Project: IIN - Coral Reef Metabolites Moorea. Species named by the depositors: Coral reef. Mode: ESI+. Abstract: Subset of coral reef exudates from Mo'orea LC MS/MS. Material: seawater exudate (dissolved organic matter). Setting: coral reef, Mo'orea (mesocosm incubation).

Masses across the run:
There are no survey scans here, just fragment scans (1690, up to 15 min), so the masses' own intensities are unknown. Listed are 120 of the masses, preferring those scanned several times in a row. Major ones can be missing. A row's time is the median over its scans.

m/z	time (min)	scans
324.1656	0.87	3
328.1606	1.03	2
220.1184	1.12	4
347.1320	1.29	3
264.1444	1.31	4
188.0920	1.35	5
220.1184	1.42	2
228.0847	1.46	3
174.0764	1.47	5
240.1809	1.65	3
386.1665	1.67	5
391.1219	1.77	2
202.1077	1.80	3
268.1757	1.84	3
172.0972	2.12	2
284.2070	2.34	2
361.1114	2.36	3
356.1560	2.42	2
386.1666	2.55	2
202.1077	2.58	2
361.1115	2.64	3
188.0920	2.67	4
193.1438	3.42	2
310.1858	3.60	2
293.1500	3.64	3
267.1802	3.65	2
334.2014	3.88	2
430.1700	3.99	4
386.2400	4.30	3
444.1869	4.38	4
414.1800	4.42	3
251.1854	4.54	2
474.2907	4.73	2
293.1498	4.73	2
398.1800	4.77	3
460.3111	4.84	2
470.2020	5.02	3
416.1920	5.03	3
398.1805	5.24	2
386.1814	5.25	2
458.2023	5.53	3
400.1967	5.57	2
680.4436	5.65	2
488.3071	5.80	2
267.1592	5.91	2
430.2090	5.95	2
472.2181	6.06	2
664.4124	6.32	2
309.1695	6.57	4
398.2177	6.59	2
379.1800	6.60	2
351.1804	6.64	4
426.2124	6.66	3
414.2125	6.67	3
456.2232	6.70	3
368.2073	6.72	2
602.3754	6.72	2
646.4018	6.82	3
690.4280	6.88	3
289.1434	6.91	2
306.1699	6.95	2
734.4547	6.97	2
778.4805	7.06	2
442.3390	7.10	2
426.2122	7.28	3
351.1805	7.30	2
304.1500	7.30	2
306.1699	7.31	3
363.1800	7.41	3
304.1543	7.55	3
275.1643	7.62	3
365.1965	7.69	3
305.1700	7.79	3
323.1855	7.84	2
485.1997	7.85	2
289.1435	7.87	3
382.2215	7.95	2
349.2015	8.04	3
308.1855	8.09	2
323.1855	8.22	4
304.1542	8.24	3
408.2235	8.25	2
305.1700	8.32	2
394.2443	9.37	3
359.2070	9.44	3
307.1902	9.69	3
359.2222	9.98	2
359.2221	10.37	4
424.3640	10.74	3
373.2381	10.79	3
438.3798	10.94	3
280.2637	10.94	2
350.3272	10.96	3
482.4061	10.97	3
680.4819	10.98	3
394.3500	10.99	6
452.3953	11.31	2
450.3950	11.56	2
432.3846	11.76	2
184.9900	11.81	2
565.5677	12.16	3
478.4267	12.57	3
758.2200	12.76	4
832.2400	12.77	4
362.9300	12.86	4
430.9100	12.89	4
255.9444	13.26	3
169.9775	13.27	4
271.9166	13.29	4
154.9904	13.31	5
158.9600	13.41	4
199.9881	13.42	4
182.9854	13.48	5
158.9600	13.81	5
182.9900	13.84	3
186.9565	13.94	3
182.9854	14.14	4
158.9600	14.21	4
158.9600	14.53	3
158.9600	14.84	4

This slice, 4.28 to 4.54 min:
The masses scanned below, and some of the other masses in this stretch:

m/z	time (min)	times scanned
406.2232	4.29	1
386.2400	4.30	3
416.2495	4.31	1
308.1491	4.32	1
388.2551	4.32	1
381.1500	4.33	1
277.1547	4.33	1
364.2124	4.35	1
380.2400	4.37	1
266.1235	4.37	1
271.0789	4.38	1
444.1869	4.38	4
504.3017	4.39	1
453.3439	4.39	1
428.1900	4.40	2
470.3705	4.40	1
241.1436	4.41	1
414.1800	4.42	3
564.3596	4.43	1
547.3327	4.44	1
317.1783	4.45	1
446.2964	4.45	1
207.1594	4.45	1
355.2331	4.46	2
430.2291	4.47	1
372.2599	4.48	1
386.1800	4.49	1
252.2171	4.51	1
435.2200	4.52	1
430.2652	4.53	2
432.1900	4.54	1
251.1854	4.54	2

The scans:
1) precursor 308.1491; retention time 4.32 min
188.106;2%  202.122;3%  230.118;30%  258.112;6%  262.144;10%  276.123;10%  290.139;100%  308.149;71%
Likely formula C16H21NO5 ([M+H]+, ion C16H22NO5+).

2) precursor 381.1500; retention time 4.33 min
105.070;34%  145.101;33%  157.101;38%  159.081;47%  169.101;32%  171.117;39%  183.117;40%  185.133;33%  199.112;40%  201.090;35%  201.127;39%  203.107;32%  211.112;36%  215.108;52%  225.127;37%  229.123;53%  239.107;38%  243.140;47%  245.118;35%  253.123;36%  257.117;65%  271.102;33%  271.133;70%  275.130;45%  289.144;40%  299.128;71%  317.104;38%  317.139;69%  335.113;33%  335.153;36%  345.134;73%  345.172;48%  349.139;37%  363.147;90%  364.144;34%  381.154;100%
Reads as calcium adduct ion (CaC14H31NO6S+).

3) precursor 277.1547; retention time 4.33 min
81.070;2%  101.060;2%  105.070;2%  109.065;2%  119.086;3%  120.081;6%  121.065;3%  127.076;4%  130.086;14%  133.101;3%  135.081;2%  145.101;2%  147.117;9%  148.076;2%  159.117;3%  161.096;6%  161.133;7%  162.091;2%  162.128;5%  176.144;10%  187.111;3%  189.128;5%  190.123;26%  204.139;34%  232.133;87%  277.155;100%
Likely formula C15H20N2O3 ([M+H]+, ion C15H21N2O3+).

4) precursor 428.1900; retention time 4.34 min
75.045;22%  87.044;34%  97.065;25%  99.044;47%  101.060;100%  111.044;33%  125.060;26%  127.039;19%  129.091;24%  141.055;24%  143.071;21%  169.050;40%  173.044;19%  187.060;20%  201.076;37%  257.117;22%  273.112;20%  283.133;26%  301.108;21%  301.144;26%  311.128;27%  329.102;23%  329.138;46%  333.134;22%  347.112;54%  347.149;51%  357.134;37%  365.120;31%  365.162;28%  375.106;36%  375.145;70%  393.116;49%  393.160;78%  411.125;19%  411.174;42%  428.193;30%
Likely formula C20H26O9 ([M+NH4]+, ion C20H30NO9+). A better scan would help confirm this.

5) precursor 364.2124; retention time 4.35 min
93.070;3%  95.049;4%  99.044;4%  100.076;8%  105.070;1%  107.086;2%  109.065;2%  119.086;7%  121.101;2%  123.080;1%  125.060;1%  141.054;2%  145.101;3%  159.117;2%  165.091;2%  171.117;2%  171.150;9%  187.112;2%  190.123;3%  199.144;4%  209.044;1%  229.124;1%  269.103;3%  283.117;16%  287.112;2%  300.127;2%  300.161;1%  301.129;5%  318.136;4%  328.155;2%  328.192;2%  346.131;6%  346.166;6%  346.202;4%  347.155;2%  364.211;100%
Mass differences fit H2O to 346.202, 2 H2O to 328.192. Composition C20H30NO5+; not identified further.

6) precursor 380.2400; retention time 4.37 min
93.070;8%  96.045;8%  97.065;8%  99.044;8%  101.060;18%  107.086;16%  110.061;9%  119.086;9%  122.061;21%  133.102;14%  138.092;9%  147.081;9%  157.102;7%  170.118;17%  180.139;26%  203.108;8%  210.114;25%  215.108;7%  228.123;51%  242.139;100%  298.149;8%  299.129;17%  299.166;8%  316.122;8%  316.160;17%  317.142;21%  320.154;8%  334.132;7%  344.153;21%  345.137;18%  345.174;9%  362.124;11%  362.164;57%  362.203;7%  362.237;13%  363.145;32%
Small ions: 170.118 C9H16NO2+, 133.102 C10H13+, 122.061 C7H8NO+, 107.086 C8H11+, 101.060 C5H9O2+. Formula: undetermined. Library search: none.

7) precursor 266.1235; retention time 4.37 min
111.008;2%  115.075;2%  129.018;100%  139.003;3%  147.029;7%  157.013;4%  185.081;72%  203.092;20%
[M+NH4]+ of C10H16O7; best candidate, uncertain: 2-(2-butoxy-2-oxoethyl)-2-hydroxybutanedioic acid, CCCCOC(=O)CC(O)(CC(=O)O)C(=O)O.
Possible structures for C10H16O7 [M+NH4]+ (probability): 2-(2-butoxy-2-oxoethyl)-2-hydroxybutanedioic acid, CCCCOC(=O)CC(O)(CC(=O)O)C(=O)O: 0.60 | not listed: 0.40

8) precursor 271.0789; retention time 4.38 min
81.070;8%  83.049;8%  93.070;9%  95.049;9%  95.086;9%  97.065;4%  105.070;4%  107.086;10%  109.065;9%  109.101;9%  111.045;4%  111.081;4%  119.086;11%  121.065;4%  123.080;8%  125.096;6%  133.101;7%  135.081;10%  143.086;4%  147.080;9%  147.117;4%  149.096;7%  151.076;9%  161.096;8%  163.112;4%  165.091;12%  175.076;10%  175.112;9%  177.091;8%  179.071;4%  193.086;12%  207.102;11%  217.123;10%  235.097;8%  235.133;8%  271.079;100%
Elutes with scan 7, and the two masses fit one molecule, C10H16O7, as [M+NH4]+ there and [M+Na]+ here. So this ion is probably C10H16NaO7+.

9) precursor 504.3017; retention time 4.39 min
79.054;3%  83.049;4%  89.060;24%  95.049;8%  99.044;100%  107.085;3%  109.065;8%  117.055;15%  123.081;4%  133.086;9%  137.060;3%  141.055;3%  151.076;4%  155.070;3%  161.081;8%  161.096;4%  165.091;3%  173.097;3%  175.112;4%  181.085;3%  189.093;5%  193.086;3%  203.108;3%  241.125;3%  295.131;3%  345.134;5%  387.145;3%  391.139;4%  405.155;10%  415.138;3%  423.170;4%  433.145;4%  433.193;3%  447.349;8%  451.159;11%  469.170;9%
Likely formula C21H42O12 ([M+NH4]+, ion C21H46NO12+). A better scan would help confirm this.
Possible structures for C21H42O12 [M+NH4]+ (probability): O=C(O)CCOCCOCCOCCOCCOCCOCCOCCOCCOCCO: 0.21 | O=C(CCOCCOCCOCCOCCOCCOCCOCCOCCO)OCCO (in silico): 0.06 | not listed: 0.73

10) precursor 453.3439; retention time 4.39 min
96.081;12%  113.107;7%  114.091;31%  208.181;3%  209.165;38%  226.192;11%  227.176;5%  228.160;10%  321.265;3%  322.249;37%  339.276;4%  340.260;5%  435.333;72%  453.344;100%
Fragments: 435.333 C24H43N4O3+, 209.165 C12H21N2O+. Composition C24H45N4O4+; not identified further. Class: Lactams.

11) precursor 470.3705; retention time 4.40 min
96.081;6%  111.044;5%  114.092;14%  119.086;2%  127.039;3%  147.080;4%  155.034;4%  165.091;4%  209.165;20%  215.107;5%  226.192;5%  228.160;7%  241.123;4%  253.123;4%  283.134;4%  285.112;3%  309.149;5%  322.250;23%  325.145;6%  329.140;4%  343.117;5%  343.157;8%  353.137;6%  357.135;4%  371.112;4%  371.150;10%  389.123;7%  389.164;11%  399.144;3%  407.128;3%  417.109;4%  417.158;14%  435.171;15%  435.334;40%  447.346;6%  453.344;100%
Mass differences fit NH3 to 453.344, H2O + NH3 to 435.334. Fragments: 453.344 C24H45N4O4+, 435.334 C24H43N4O3+. Tentatively O=C1CCCCCNC(=O)CCCCCNC(=O)CCCCCNC(=O)CCCCCN1 or a related isomer (C24H44N4O4, [M+NH4]+).
Possible structures for C24H44N4O4 [M+NH4]+ (probability): O=C1CCCCCNC(=O)CCCCCNC(=O)CCCCCNC(=O)CCCCCN1: 0.27 | not listed: 0.73

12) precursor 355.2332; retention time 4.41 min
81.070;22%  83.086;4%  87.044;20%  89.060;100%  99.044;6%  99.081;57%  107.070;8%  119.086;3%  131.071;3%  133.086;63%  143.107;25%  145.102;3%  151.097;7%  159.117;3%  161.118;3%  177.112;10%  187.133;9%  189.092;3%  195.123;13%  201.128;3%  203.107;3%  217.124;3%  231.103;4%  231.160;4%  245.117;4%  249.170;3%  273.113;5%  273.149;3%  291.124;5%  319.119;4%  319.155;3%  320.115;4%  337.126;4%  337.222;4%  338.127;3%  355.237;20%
Likely formula C16H34O8 ([M+H]+, ion C16H35O8+).

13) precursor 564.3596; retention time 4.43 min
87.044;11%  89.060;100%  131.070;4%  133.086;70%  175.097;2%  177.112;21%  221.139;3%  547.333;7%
Losses: H3N (ammonia) to 547.333. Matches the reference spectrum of dodecaethylene glycol. Formula C24H50O13, ion [M+NH4]+, structure OCCOCCOCCOCCOCCOCCOCCOCCOCCOCCOCCOCCO.

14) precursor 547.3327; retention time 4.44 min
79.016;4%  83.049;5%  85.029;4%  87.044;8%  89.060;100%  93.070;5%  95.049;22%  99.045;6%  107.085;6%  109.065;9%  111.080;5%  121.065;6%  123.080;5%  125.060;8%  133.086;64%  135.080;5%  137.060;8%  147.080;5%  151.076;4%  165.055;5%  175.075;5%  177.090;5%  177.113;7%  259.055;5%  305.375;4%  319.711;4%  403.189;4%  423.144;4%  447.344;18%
Comes out with scan 13, and together they fit one molecule, C24H50O13, as [M+NH4]+ there and [M+H]+ here. Peaks explained: 133.086 C6H13O3+, 109.065 C7H9O+, 95.049 C6H7O+, 89.060 C4H9O2+. [M+H]+ of C24H50O13; best candidate, uncertain: dodecaethylene glycol, OCCOCCOCCOCCOCCOCCOCCOCCOCCOCCOCCOCCO.
Possible structures for C24H50O13 [M+H]+ (probability): dodecaethylene glycol, OCCOCCOCCOCCOCCOCCOCCOCCOCCOCCOCCOCCO: 0.63 | not listed: 0.37

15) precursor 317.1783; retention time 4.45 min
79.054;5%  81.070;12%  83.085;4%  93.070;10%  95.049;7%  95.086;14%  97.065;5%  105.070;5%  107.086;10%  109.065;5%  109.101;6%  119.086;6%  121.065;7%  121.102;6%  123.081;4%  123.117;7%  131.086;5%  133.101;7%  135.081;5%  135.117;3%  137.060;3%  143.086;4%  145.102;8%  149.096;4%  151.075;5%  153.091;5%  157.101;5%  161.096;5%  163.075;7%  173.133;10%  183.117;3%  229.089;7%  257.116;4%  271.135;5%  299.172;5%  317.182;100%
Small ions: 173.133 C13H17+, 107.086 C8H11+, 95.086 C7H11+, 93.070 C7H9+, 81.070 C6H9+. Candidate ion formulas, none certain: C16H29O4S+ 0.38. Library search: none.

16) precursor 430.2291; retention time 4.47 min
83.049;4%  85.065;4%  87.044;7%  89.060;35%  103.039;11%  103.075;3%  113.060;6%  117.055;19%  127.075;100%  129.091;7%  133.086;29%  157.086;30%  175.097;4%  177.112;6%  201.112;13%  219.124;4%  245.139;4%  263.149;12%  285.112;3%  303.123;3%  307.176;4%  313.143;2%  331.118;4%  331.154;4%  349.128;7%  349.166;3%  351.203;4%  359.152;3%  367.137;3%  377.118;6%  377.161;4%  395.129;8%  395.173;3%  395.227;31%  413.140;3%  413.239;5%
Tentatively COC(=O)COCCOCCOCCOCCOCCOCCOCC(=O)O or a related isomer (C17H32O11, [M+NH4]+). Class: Carboxylic acids and derivatives. A better scan would help confirm this.
Possible structures for C17H32O11 [M+NH4]+ (probability): COC(=O)COCCOCCOCCOCCOCCOCCOCC(=O)O: 0.39 | not listed: 0.61

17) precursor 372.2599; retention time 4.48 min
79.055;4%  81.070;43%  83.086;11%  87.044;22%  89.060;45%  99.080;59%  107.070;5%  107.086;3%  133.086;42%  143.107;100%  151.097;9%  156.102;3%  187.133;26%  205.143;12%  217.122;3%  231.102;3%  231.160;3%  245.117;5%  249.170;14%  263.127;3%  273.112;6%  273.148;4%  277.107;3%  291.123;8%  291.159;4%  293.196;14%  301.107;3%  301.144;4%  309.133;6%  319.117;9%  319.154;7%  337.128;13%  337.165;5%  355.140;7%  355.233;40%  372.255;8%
Elutes with scan 12, and the two masses fit one molecule, C16H34O8, as [M+H]+ there and [M+NH4]+ here. That would make the ion C16H38NO8+.

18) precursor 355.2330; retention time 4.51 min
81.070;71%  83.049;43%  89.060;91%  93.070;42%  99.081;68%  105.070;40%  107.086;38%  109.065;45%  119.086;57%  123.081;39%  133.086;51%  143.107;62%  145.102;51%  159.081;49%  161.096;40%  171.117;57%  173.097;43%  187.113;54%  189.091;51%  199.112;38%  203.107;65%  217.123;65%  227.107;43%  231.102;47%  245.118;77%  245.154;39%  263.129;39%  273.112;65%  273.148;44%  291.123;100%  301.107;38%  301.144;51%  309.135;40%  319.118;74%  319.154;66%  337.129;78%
Likely formula C16H34O8 ([M+H]+, ion C16H35O8+). A better scan would help confirm this.

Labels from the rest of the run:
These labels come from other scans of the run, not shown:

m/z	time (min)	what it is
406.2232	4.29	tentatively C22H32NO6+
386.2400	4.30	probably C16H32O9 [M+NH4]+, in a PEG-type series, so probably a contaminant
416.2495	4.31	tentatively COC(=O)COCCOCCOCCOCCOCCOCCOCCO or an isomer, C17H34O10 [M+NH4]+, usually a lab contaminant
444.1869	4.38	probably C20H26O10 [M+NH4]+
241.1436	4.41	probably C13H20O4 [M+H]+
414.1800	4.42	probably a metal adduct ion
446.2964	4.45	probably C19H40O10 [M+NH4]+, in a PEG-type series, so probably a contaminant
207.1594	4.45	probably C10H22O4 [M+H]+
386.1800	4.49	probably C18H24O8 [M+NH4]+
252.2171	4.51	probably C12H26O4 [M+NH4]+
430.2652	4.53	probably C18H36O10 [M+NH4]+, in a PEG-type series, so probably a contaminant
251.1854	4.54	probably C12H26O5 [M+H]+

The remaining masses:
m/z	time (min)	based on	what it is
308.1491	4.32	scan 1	probably C16H21NO5 [M+H]+
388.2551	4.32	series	probably an ethoxylated polymer, one of a series with steps of C2H4O
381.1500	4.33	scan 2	probably a calcium adduct ion
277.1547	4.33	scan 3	probably C15H20N2O3 [M+H]+
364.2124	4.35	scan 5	probably C20H30NO5+
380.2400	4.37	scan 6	unassigned
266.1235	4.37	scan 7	tentatively 2-(2-butoxy-2-oxoethyl)-2-hydroxybutanedioic acid, C10H16O7 [M+NH4]+
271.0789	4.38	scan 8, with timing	probably [M+Na]+ of the molecule that gives 266.1235 (C10H16O7)
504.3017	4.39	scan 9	probably C21H42O12 [M+NH4]+, in a PEG-type series, so probably a contaminant
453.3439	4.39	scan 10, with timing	probably [M+H]+ of the molecule that gives 470.3705 (tentatively O=C1CCCCCNC(=O)CCCCCNC(=O)CCCCCNC(=O)CCCCCN1 or an isomer), usually a lab contaminant
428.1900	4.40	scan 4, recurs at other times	probably C20H26O9 [M+NH4]+ (perhaps background, or a peak's tail)
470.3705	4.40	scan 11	tentatively O=C1CCCCCNC(=O)CCCCCNC(=O)CCCCCNC(=O)CCCCCN1 or an isomer, C24H44N4O4 [M+NH4]+, usually a lab contaminant
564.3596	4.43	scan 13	putatively dodecaethylene glycol, C24H50O13 [M+NH4]+, usually a lab contaminant
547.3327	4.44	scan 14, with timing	probably [M+H]+ of the molecule that gives 564.3596 (putatively dodecaethylene glycol), usually a lab contaminant
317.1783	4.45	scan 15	unassigned
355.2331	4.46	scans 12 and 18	probably C16H34O8 [M+H]+, in a PEG-type series, so probably a contaminant
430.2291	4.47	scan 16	tentatively COC(=O)COCCOCCOCCOCCOCCOCCOCC(=O)O or an isomer, C17H32O11 [M+NH4]+, usually a lab contaminant
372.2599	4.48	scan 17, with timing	probably [M+NH4]+ of the molecule that gives 355.2331 (C16H34O8), in a PEG-type series, so probably a contaminant
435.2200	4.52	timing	probably [M+Na]+ of the molecule that gives 430.2652 (C18H36O10), in a PEG-type series, so probably a contaminant
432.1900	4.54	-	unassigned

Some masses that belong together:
- At 4.37 min, 2 masses probably come from one molecule, tentatively 2-(2-butoxy-2-oxoethyl)-2-hydroxybutanedioic acid (C10H16O7): 266.1235 [M+NH4]+ and 271.0789 [M+Na]+.
- At 4.40 min, 2 masses probably come from one molecule, tentatively O=C1CCCCCNC(=O)CCCCCNC(=O)CCCCCNC(=O)CCCCCN1 or an isomer (C24H44N4O4), usually a lab contaminant: 470.3705 [M+NH4]+ and 453.3439 [M+H]+.
- At 4.43 min, 2 masses probably come from one molecule, putatively dodecaethylene glycol (C24H50O13), usually a lab contaminant: 564.3596 [M+NH4]+ and 547.3327 [M+H]+.
- At 4.46 min, 2 masses probably come from one molecule, C16H34O8, in a PEG-type series, so probably a contaminant: 355.2331 [M+H]+ and 372.2599 [M+NH4]+.
- At 4.53 min, 2 masses probably come from one molecule, C18H36O10, in a PEG-type series, so probably a contaminant: 430.2652 [M+NH4]+ and 435.2200 [M+Na]+.